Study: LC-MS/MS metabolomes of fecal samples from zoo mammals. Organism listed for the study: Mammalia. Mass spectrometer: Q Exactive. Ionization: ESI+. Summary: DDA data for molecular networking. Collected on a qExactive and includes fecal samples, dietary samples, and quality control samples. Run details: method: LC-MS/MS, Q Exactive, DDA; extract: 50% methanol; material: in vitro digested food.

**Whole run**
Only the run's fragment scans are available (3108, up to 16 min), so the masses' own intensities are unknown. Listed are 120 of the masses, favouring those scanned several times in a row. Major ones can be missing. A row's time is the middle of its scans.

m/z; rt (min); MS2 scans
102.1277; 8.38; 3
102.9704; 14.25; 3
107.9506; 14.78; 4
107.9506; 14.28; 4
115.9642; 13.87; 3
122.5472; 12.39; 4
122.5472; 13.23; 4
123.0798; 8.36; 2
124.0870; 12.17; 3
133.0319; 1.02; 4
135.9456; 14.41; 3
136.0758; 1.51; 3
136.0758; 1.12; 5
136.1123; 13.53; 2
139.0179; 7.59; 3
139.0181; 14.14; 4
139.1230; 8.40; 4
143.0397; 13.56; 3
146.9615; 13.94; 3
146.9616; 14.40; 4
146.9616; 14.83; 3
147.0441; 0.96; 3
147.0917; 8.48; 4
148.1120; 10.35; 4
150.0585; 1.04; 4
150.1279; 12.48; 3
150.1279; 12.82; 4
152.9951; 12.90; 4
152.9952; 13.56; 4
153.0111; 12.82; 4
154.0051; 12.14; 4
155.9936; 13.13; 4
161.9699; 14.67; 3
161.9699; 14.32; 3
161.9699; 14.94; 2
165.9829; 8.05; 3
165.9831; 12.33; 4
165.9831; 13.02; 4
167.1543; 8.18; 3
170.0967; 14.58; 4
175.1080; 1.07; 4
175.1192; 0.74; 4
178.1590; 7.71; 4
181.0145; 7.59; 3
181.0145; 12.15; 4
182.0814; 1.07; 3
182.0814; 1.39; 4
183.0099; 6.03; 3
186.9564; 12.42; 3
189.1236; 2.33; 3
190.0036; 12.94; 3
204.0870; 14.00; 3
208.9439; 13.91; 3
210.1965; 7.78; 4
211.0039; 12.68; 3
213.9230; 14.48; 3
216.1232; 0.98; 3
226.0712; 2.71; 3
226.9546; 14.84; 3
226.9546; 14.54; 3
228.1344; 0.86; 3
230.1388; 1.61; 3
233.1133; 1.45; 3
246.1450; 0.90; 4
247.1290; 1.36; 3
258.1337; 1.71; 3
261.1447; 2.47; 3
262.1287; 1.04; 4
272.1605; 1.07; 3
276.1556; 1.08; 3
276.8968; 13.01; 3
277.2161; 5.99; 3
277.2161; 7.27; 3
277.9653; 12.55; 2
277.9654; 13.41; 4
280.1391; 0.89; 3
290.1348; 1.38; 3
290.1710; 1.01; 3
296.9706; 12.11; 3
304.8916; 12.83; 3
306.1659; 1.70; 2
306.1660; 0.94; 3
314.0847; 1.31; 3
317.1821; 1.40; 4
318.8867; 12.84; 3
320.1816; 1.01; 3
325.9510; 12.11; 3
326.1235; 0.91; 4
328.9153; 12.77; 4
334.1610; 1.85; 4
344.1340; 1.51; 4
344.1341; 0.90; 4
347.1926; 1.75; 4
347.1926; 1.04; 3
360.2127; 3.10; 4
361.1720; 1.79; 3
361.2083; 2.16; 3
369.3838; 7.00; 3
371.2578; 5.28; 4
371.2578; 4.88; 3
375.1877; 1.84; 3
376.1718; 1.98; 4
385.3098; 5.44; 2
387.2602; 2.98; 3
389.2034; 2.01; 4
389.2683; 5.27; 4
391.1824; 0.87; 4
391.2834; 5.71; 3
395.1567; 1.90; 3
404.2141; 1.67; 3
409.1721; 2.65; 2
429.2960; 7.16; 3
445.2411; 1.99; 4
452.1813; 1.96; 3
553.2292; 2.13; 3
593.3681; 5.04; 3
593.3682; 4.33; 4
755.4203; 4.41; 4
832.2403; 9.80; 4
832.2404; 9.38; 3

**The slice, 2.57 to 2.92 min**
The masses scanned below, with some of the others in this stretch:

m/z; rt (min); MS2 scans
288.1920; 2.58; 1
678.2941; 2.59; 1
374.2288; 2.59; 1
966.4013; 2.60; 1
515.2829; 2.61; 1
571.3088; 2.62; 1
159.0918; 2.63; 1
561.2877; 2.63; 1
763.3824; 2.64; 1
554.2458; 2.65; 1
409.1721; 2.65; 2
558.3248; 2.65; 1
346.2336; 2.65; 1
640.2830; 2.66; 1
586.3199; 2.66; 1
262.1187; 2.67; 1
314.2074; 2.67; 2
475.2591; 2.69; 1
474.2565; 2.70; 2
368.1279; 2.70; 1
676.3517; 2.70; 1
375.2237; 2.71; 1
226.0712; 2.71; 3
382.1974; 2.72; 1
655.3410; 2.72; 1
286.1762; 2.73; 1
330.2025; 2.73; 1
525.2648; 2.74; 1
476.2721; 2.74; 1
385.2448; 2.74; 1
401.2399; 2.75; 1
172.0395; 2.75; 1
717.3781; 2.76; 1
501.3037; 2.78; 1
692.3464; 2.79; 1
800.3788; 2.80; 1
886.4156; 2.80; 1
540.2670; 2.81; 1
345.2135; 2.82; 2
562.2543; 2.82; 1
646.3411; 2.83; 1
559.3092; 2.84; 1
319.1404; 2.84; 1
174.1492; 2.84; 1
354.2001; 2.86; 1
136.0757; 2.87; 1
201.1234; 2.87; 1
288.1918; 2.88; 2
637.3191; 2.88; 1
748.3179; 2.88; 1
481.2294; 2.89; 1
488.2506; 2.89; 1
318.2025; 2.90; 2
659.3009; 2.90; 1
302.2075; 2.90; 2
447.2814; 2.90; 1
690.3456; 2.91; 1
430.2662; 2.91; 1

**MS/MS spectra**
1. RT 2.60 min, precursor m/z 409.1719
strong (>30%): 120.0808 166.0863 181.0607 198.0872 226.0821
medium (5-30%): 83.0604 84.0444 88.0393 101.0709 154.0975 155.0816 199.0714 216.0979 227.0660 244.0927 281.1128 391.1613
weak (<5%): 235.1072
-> [M+H]+ of C18H24N4O7; a weak lead is Gln-Asp-Phe, NC(=O)CCC(N)C(=O)NC(CC(=O)O)C(=O)NC(Cc1ccccc1)C(=O)O or something close to it. Confidence 0.65. Likely class: Polypeptides.
Assigned peaks: 83.0604: C4H7N2+; 84.0444: C4H6NO+; 88.0393: C3H6NO2+; 101.0709: C4H9N2O+; 120.0808: C8H10N+; 154.0975: C7H12N3O+; 155.0816: C7H11N2O2+; 166.0863: C9H12NO2+; 181.0607: C8H9N2O3+; 198.0872: C8H12N3O3+; 199.0714: C8H11N2O4+; 216.0979: C8H14N3O4+; 226.0821: C9H12N3O4+; 227.0660: C9H11N2O5+; 235.1072: C12H15N2O3+; 244.0927: C9H14N3O5+; 281.1128: C13H17N2O5+; 391.1613: C18H23N4O6+

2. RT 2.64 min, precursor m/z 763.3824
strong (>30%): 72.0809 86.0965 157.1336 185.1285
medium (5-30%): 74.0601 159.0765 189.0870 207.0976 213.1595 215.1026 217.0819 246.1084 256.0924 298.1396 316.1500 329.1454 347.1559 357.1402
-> C31H55N8O14+; most likely C31H54N8O14 as [M+H]+. No structure assigned. Confidence 0.78. Likely class: Polypeptides.
Assigned peaks: 72.0809: C4H10N+; 74.0601: C3H8NO+; 86.0965: C5H12N+; 157.1336: C8H17N2O+; 159.0765: C6H11N2O3+; 185.1285: C9H17N2O2+; 189.0870: C7H13N2O4+; 207.0976: C7H15N2O5+; 213.1595: C11H21N2O2+; 215.1026: C9H15N2O4+; 217.0819: C8H13N2O5+; 246.1084: C9H16N3O5+; 256.0924: C10H14N3O5+; 298.1396: C13H20N3O5+; 316.1500: C13H22N3O6+; 329.1454: C13H21N4O6+

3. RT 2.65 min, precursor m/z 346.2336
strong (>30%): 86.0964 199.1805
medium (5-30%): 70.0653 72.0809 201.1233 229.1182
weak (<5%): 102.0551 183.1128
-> [M+H]+ of C16H31N3O5; a weak lead is Leu-Leu-Thr, CC(C)CC(N)C(=O)NC(CC(C)C)C(=O)NC(C(=O)O)C(C)O or something close to it. Confidence 0.50. Likely class: Polypeptides.
Assigned peaks: 70.0653: C4H8N+; 72.0809: C4H10N+; 86.0964: C5H12N+; 102.0551: C4H8NO2+; 183.1128: C9H15N2O2+; 199.1805: C11H23N2O+; 201.1233: C9H17N2O3+; 229.1182: C10H17N2O4+

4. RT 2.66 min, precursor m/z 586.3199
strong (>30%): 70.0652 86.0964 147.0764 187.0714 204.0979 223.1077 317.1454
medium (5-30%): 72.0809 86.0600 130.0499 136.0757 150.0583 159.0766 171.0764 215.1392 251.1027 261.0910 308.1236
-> Best ion formula, uncertain: C25H44N7O9+. A better scan would help confirm this. Confidence 0.76.
Possible structures for C25H43N7O9 [M+H]+ (probability): CCC(C)C(NC(=O)C1CCCN1C(=O)C(CC(=O)O)NC(=O)C(CC(N)=O)NC(=O)C(N)CCCCN)C(=O)O (in silico): 0.06; CC(C)CC(NC(=O)C1CCCN1C(=O)C(CC(=O)O)NC(=O)C(N)CCCCNC(=O)CNC(=O)CN)C(=O)O (in silico): 0.04; other: 0.90
Assigned peaks: 70.0652: C4H8N+; 72.0809: C4H10N+; 86.0600: C4H8NO+; 86.0964: C5H12N+; 130.0499: C5H8NO3+; 136.0757: C8H10NO+; 147.0764: C5H11N2O3+; 159.0766: C6H11N2O3+; 171.0764: C7H11N2O3+; 187.0714: C7H11N2O4+; 204.0979: C7H14N3O4+; 215.1392: C10H19N2O3+; 223.1077: C11H15N2O3+; 251.1027: C12H15N2O4+; 261.0910: C18H13O2+; 308.1236: C14H18N3O5+; 317.1454: C12H21N4O6+

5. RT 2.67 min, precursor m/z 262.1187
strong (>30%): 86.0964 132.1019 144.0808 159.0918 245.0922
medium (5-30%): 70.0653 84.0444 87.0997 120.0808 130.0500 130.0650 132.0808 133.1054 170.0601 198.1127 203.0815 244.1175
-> [M+H]+ of C13H15N3O3; probably Trp-gly, NC(Cc1c[nH]c2ccccc12)C(=O)NCC(=O)O or a near isomer. Confidence 0.77.
Assigned peaks: 70.0653: C4H8N+; 84.0444: C4H6NO+; 86.0964: C5H12N+; 120.0808: C8H10N+; 130.0500: C5H8NO3+; 130.0650: C9H8N+; 132.0808: C9H10N+; 144.0808: C10H10N+; 159.0918: C10H11N2+; 170.0601: C11H8NO+; 203.0815: C11H11N2O2+; 245.0922: C13H13N2O3+

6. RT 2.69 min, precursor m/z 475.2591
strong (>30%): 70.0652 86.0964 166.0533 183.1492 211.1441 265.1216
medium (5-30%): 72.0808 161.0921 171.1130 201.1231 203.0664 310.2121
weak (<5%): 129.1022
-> C21H39N4O6S+; most likely C21H38N4O6S as [M+H]+. No structure assigned. Confidence 0.90. Likely class: Polypeptides.
Possible structures for C21H38N4O6S [M+H]+ (probability): CCC(C)C(NC(=O)C1CCCN1)C(=O)NC(C(=O)NC(CCS(C)=O)C(=O)O)C(C)C (in silico): 0.13; CC(C)CC(NC(=O)C1CCCN1)C(=O)NC(C(=O)NC(CCS(C)=O)C(=O)O)C(C)C (in silico): 0.04; other: 0.83
Assigned peaks: 70.0652: C4H8N+; 72.0808: C4H10N+; 86.0964: C5H12N+; 129.1022: C6H13N2O+; 161.0921: C6H13N2O3+; 166.0533: C5H12NO3S+; 171.1130: C8H15N2O2+; 183.1492: C10H19N2O+; 201.1231: C9H17N2O3+; 203.0664: C7H11N2O5+; 211.1441: C11H19N2O2+; 310.2121: C16H28N3O3+

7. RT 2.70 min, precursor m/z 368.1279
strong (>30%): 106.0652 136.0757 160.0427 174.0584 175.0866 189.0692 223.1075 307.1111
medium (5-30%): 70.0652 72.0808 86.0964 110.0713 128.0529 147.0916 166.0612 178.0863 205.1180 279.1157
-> [M+H]+ of C16H21N3O5S; a weak lead is CC1(C)SC(C(NC(=O)C(N)c2ccccc2)C(=O)O)NC1C(=O)O or something close to it. Confidence 0.53. Likely class: Carboxylic acids and derivatives.
Assigned peaks: 70.0652: C4H8N+; 72.0808: C4H10N+; 86.0964: C5H12N+; 106.0652: C7H8N+; 110.0713: C5H8N3+; 128.0529: C6H10NS+; 136.0757: C8H10NO+; 147.0916: C9H11N2+; 160.0427: C6H10NO2S+; 166.0612: C7H8N3O2+; 174.0584: C7H12NO2S+; 175.0866: C10H11N2O+; 178.0863: C10H12NO2+; 205.1180: C8H17N2O4+; 223.1075: C11H15N2O3+; 279.1157: C14H19N2O2S+; 307.1111: C15H19N2O3S+

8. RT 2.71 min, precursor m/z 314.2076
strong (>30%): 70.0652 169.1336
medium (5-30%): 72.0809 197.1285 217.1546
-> [M+H]+ of C15H27N3O4; probably Pro-Val-Val, CC(C)C(NC(=O)C(NC(=O)C1CCCN1)C(C)C)C(=O)O or a near isomer. Confidence 0.75.
Assigned peaks: 70.0652: C4H8N+; 72.0809: C4H10N+; 169.1336: C9H17N2O+; 197.1285: C10H17N2O2+; 217.1546: C10H21N2O3+

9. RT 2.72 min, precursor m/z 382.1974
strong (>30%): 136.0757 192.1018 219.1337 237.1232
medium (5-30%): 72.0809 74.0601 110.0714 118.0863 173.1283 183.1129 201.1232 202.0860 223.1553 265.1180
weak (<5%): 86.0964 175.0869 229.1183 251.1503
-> [M+H]+ of C18H27N3O6; a weak lead is Tyr-Thr-Val, CC(C)C(NC(=O)C(NC(=O)C(N)Cc1ccc(O)cc1)C(C)O)C(=O)O or something close to it. Confidence 0.56. Likely class: Carboxylic acids and derivatives.
Assigned peaks: 72.0809: C4H10N+; 74.0601: C3H8NO+; 86.0964: C5H12N+; 110.0714: C5H8N3+; 118.0863: C5H12NO2+; 136.0757: C8H10NO+; 173.1283: C8H17N2O2+; 175.0869: C10H11N2O+; 183.1129: C9H15N2O2+; 192.1018: C11H14NO2+; 201.1232: C9H17N2O3+; 202.0860: C12H12NO2+; 219.1337: C9H19N2O4+; 229.1183: C10H17N2O4+; 237.1232: C12H17N2O3+; 265.1180: C13H17N2O4+

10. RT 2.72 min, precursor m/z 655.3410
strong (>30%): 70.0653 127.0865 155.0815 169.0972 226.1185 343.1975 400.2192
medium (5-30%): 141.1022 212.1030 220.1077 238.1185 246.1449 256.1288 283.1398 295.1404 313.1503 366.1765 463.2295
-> C28H47N8O10+; most likely C28H46N8O10 as [M+H]+. No structure assigned. Confidence 0.86. Likely class: Polypeptides.
Possible structures for C28H46N8O10 [M+H]+ (probability): CC(NC(=O)C1CCCN1C(=O)CNC(=O)C(NC(=O)C1CCCN1C(=O)CN)C(C)O)C(=O)NCC(=O)NC(C(=O)O)C(C)C (in silico): 0.15; other: 0.85
Assigned peaks: 70.0653: C4H8N+; 127.0865: C6H11N2O+; 141.1022: C7H13N2O+; 155.0815: C7H11N2O2+; 169.0972: C8H13N2O2+; 212.1030: C9H14N3O3+; 220.1077: C11H14N3O2+; 226.1185: C10H16N3O3+; 238.1185: C11H16N3O3+; 246.1449: C10H20N3O4+; 256.1288: C11H18N3O4+

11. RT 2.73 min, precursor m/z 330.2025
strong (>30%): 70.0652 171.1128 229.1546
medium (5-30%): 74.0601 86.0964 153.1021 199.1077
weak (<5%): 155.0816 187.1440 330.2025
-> C15H28N3O5+; most likely C15H27N3O5 as [M+H]+. No structure assigned. Confidence 1.00.
Possible structures for C15H27N3O5 [M+H]+ (probability): Thr-Pro-Ile, CCC(C)C(NC(=O)C1CCCN1C(=O)C(N)C(C)O)C(=O)O: 0.27; Thr-Pro-Leu, CC(C)CC(NC(=O)C1CCCN1C(=O)C(N)C(C)O)C(=O)O: 0.15; other: 0.58
Assigned peaks: 70.0652: C4H8N+; 74.0601: C3H8NO+; 86.0964: C5H12N+; 153.1021: C8H13N2O+; 155.0816: C7H11N2O2+; 171.1128: C8H15N2O2+; 187.1440: C9H19N2O2+; 199.1077: C9H15N2O3+; 229.1546: C11H21N2O3+; 330.2025: precursor

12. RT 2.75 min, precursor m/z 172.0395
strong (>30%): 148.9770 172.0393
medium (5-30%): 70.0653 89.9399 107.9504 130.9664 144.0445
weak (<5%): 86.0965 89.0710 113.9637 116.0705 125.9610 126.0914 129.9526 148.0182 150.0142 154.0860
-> Composition C10H6NO2+; not identified further. Possibly formed in the source.

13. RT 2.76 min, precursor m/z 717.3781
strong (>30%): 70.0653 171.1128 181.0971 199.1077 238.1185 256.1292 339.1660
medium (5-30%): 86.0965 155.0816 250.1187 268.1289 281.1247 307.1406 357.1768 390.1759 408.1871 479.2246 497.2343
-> Best ion formula, uncertain: C30H53N8O12+. Confidence 0.52.
Assigned peaks: 70.0653: C4H8N+; 86.0965: C5H12N+; 155.0816: C7H11N2O2+; 171.1128: C8H15N2O2+; 181.0971: C9H13N2O2+; 199.1077: C9H15N2O3+; 238.1185: C11H16N3O3+; 250.1187: C12H16N3O3+; 256.1292: C11H18N3O4+; 268.1289: C12H18N3O4+; 281.1247: C12H17N4O4+

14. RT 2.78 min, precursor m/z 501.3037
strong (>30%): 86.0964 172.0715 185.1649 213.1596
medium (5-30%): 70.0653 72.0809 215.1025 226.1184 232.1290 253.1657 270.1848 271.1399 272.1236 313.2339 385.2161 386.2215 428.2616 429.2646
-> C22H41N6O7+; most likely C22H40N6O7 as [M+H]+. No structure assigned. Confidence 0.78. Likely class: Polypeptides.
Possible structures for C22H40N6O7 [M+H]+ (probability): CC(C)CC(N)C(=O)NC(C(=O)NCC(=O)NC(CC(N)=O)C(=O)NC(C(=O)O)C(C)C)C(C)C (in silico): 0.12; CC(C)CC(NC(=O)C(N)C(C)C)C(=O)NCC(=O)NC(CC(N)=O)C(=O)NC(C(=O)O)C(C)C (in silico): 0.03; other: 0.85
Assigned peaks: 70.0653: C4H8N+; 72.0809: C4H10N+; 86.0964: C5H12N+; 172.0715: C6H10N3O3+; 185.1649: C10H21N2O+; 213.1596: C11H21N2O2+; 215.1025: C9H15N2O4+; 226.1184: C10H16N3O3+; 232.1290: C9H18N3O4+; 253.1657: C12H21N4O2+; 270.1848: C18H24NO+; 271.1399: C11H19N4O4+; 272.1236: C11H18N3O5+; 313.2339: C14H29N6O2+; 428.2616: C20H36N4O6+•

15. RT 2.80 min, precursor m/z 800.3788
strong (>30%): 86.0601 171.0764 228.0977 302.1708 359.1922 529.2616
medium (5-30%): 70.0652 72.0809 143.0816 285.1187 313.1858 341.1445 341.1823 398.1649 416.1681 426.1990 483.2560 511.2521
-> Best ion formula, uncertain: C33H54N9O14+. Confidence 0.54.
Assigned peaks: 70.0652: C4H8N+; 72.0809: C4H10N+; 86.0601: C4H8NO+; 143.0816: C6H11N2O2+; 171.0764: C7H11N2O3+; 228.0977: C9H14N3O4+; 302.1708: C13H24N3O5+; 313.1858: C13H29O8+; 416.1681: C18H22N7O5+

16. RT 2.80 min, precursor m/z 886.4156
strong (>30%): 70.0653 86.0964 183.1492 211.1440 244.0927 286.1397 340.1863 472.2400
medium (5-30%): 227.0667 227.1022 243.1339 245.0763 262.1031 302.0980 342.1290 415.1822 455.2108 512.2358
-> C37H60N9O16+; most likely C37H59N9O16 as [M+H]+. No structure assigned. Confidence 0.92.
Assigned peaks: 70.0653: C4H8N+; 86.0964: C5H12N+; 183.1492: C10H19N2O+; 211.1440: C11H19N2O2+; 227.1022: C10H15N2O4+; 243.1339: C11H19N2O4+; 244.0927: C9H14N3O5+; 245.0763: C9H13N2O6+; 262.1031: C9H16N3O6+; 286.1397: C12H20N3O5+; 302.0980: C11H16N3O7+; 340.1863: C16H26N3O5+; 342.1290: C14H20N3O7+

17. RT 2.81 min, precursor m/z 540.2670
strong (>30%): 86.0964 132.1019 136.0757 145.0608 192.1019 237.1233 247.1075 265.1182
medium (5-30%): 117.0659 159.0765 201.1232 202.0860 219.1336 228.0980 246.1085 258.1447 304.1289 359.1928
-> C24H38N5O9+; most likely C24H37N5O9 as [M+H]+. No structure assigned. Confidence 0.99.
Possible structures for C24H37N5O9 [M+H]+ (probability): CC(C)CC(NC(=O)C(CO)NC(=O)CNC(=O)C(NC(=O)C(N)Cc1ccc(O)cc1)C(C)O)C(=O)O (in silico): 0.17; other: 0.83
Assigned peaks: 86.0964: C5H12N+; 117.0659: C4H9N2O2+; 132.1019: C6H14NO2+; 136.0757: C8H10NO+; 145.0608: C5H9N2O3+; 159.0765: C6H11N2O3+; 192.1019: C11H14NO2+; 201.1232: C9H17N2O3+; 202.0860: C12H12NO2+; 219.1336: C9H19N2O4+; 228.0980: C9H14N3O4+; 237.1233: C12H17N2O3+; 246.1085: C9H16N3O5+; 247.1075: C13H15N2O3+; 258.1447: C11H20N3O4+; 265.1182: C13H17N2O4+; 304.1289: C15H18N3O4+; 359.1928: C15H27N4O6+

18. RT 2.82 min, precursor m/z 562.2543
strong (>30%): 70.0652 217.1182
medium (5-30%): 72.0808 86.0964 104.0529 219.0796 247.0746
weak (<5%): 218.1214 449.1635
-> C23H40N5O9S+; most likely C23H39N5O9S as [M+H]+. No structure assigned. Confidence 0.99. Likely class: Carboxylic acids and derivatives.
Assigned peaks: 70.0652: C4H8N+; 72.0808: C4H10N+; 86.0964: C5H12N+; 104.0529: C4H10NS+; 217.1182: C9H17N2O4+

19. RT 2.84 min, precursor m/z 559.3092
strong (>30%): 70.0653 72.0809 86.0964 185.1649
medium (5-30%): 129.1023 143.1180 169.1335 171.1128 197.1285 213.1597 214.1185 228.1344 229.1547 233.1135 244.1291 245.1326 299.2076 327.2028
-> C24H43N6O9+; most likely C24H42N6O9 as [M+H]+. No structure assigned. Confidence 0.99.
Assigned peaks: 70.0653: C4H8N+; 72.0809: C4H10N+; 86.0964: C5H12N+; 129.1023: C6H13N2O+; 143.1180: C7H15N2O+; 169.1335: C9H17N2O+; 171.1128: C8H15N2O2+; 185.1649: C10H21N2O+; 197.1285: C10H17N2O2+; 213.1597: C11H21N2O2+; 214.1185: C9H16N3O3+; 228.1344: C10H18N3O3+; 229.1547: C11H21N2O3+; 233.1135: C9H17N2O5+; 244.1291: C10H18N3O4+; 245.1326: C19H17+; 299.2076: C14H27N4O3+; 327.2028: C15H27N4O4+

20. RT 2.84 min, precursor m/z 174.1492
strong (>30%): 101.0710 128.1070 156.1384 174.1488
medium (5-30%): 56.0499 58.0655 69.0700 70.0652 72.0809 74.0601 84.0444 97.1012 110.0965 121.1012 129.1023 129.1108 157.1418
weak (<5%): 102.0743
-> C9H20NO2+; most likely C9H19NO2 as [M+H]+. No structure assigned. Confidence 0.92.
Possible structures for C9H19NO2 [M+H]+ (probability): 9-aminononanoic acid, NCCCCCCCCC(=O)O: 0.36; other: 0.64
Assigned peaks: 56.0499: C3H6N+; 58.0655: C3H8N+; 69.0700: C5H9+; 70.0652: C4H8N+; 72.0809: C4H10N+; 74.0601: C3H8NO+; 84.0444: C4H6NO+; 97.1012: C7H13+; 110.0965: C7H12N+; 121.1012: C9H13+; 128.1070: C7H14NO+; 156.1384: C9H18NO+; 174.1488: precursor

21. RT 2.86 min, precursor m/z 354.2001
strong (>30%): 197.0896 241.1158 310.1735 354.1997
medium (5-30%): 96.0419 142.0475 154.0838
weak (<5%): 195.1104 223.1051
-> C15H29N3NaO5+; most likely C15H29N3O5 as [M+Na]+. No structure assigned. Confidence 1.00.
Assigned peaks: 96.0419: C3H7NNaO+; 142.0475: C4H9NNaO3+; 154.0838: C6H13NNaO2+; 195.1104: C8H16N2NaO2+; 197.0896: C7H14N2NaO3+; 223.1051: C9H16N2NaO3+; 241.1158: C9H18N2NaO4+; 310.1735: C13H25N3NaO4+; 354.1997: precursor

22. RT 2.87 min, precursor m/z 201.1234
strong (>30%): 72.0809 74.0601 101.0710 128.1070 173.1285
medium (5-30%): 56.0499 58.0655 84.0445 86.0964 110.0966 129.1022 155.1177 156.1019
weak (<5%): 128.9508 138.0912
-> Composition C9H17N2O3+; not identified further. Confidence 0.99. Likely class: Carboxylic acids and derivatives. Possibly formed in the source.
Assigned peaks: 56.0499: C3H6N+; 58.0655: C3H8N+; 72.0809: C4H10N+; 74.0601: C3H8NO+; 84.0445: C4H6NO+; 86.0964: C5H12N+; 101.0710: C4H9N2O+; 110.0966: C7H12N+; 128.1070: C7H14NO+; 129.1022: C6H13N2O+; 138.0912: C8H12NO+; 155.1177: C8H15N2O+; 156.1019: C8H14NO2+; 173.1285: C8H17N2O2+

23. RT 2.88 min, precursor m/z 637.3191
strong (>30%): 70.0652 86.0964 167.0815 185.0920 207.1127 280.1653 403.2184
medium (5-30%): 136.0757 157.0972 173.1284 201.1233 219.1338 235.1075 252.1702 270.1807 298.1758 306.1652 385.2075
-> C29H45N6O10+; most likely C29H44N6O10 as [M+H]+. No structure assigned. Confidence 0.99. Likely class: Polypeptides.
Assigned peaks: 70.0652: C4H8N+; 86.0964: C5H12N+; 136.0757: C8H10NO+; 157.0972: C7H13N2O2+; 167.0815: C8H11N2O2+; 173.1284: C8H17N2O2+; 185.0920: C8H13N2O3+; 201.1233: C9H17N2O3+; 207.1127: C11H15N2O2+; 219.1338: C9H19N2O4+; 235.1075: C12H15N2O3+; 252.1702: C13H22N3O2+; 270.1807: C13H24N3O3+; 280.1653: C14H22N3O3+; 298.1758: C14H24N3O4+; 306.1652: C12H24N3O6+; 403.2184: C17H31N4O7+

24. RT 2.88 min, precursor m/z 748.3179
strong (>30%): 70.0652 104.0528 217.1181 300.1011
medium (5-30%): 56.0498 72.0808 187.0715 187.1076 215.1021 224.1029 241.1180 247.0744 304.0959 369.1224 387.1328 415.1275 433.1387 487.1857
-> C30H50N7O13S+; most likely C30H49N7O13S as [M+H]+. No structure assigned. Confidence 0.92. Likely class: Polypeptides.
Assigned peaks: 56.0498: C3H6N+; 70.0652: C4H8N+; 72.0808: C4H10N+; 104.0528: C4H10NS+; 187.0715: C7H11N2O4+; 187.1076: C8H15N2O3+; 215.1021: C9H15N2O4+; 217.1181: C9H17N2O4+; 224.1029: C10H14N3O3+; 241.1180: C11H17N2O4+

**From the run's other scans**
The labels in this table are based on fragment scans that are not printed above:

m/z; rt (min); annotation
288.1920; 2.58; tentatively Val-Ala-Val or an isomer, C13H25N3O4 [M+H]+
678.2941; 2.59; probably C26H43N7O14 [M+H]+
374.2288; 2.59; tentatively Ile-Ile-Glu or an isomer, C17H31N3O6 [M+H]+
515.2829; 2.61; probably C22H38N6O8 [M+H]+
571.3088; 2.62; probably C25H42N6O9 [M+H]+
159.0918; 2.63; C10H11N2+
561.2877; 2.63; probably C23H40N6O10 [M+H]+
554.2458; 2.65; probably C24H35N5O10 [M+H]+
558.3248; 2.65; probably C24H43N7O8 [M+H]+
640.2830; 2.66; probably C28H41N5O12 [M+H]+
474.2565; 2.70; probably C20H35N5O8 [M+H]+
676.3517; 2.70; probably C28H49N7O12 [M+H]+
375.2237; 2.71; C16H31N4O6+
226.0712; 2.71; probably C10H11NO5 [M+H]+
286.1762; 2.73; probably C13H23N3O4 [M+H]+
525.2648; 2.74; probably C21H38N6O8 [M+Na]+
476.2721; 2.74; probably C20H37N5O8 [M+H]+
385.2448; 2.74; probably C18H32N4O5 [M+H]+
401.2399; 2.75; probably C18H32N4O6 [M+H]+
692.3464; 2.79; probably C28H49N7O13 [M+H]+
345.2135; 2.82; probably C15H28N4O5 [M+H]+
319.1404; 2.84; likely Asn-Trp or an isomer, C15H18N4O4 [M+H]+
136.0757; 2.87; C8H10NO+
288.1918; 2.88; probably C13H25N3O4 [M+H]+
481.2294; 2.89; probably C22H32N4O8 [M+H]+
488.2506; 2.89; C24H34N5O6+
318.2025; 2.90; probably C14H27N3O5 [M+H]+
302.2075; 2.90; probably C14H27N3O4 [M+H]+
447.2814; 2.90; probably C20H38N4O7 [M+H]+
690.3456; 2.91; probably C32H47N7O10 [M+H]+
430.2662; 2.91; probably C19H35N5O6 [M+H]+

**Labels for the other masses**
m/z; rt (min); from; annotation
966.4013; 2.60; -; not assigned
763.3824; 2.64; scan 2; probably C31H54N8O14 [M+H]+
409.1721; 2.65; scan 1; tentatively Gln-Asp-Phe or an isomer, C18H24N4O7 [M+H]+
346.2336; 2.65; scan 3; tentatively Leu-Leu-Thr or an isomer, C16H31N3O5 [M+H]+
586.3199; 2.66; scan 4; tentatively C25H44N7O9+
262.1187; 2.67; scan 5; likely Trp-gly or an isomer, C13H15N3O3 [M+H]+
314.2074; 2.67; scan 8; likely Pro-Val-Val or an isomer, C15H27N3O4 [M+H]+
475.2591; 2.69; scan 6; probably C21H38N4O6S [M+H]+
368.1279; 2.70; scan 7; tentatively CC1(C)SC(C(NC(=O)C(N)c2ccccc2)C(=O)O)NC1C(=O)O or an isomer, C16H21N3O5S [M+H]+
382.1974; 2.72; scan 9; tentatively Tyr-Thr-Val or an isomer, C18H27N3O6 [M+H]+
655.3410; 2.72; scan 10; probably C28H46N8O10 [M+H]+
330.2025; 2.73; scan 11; probably C15H27N3O5 [M+H]+
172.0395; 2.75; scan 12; probably C10H6NO2+
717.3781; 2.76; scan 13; tentatively C30H53N8O12+
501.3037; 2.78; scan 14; probably C22H40N6O7 [M+H]+
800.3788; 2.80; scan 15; tentatively C33H54N9O14+
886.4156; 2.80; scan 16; probably C37H59N9O16 [M+H]+
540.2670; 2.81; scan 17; probably C24H37N5O9 [M+H]+
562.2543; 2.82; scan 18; probably C23H39N5O9S [M+H]+
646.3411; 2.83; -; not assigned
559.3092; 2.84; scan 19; probably C24H42N6O9 [M+H]+
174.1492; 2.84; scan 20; probably C9H19NO2 [M+H]+
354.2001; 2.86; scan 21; probably C15H29N3O5 [M+Na]+
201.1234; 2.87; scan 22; C9H17N2O3+
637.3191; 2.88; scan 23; probably C29H44N6O10 [M+H]+
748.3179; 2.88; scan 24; probably C30H49N7O13S [M+H]+
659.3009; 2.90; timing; probably [M+Na]+ of the molecule that gives 637.3191 (C29H44N6O10)

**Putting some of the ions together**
- At 2.88 min, 2 masses probably come from one molecule, C29H44N6O10: 637.3191 [M+H]+ and 659.3009 [M+Na]+.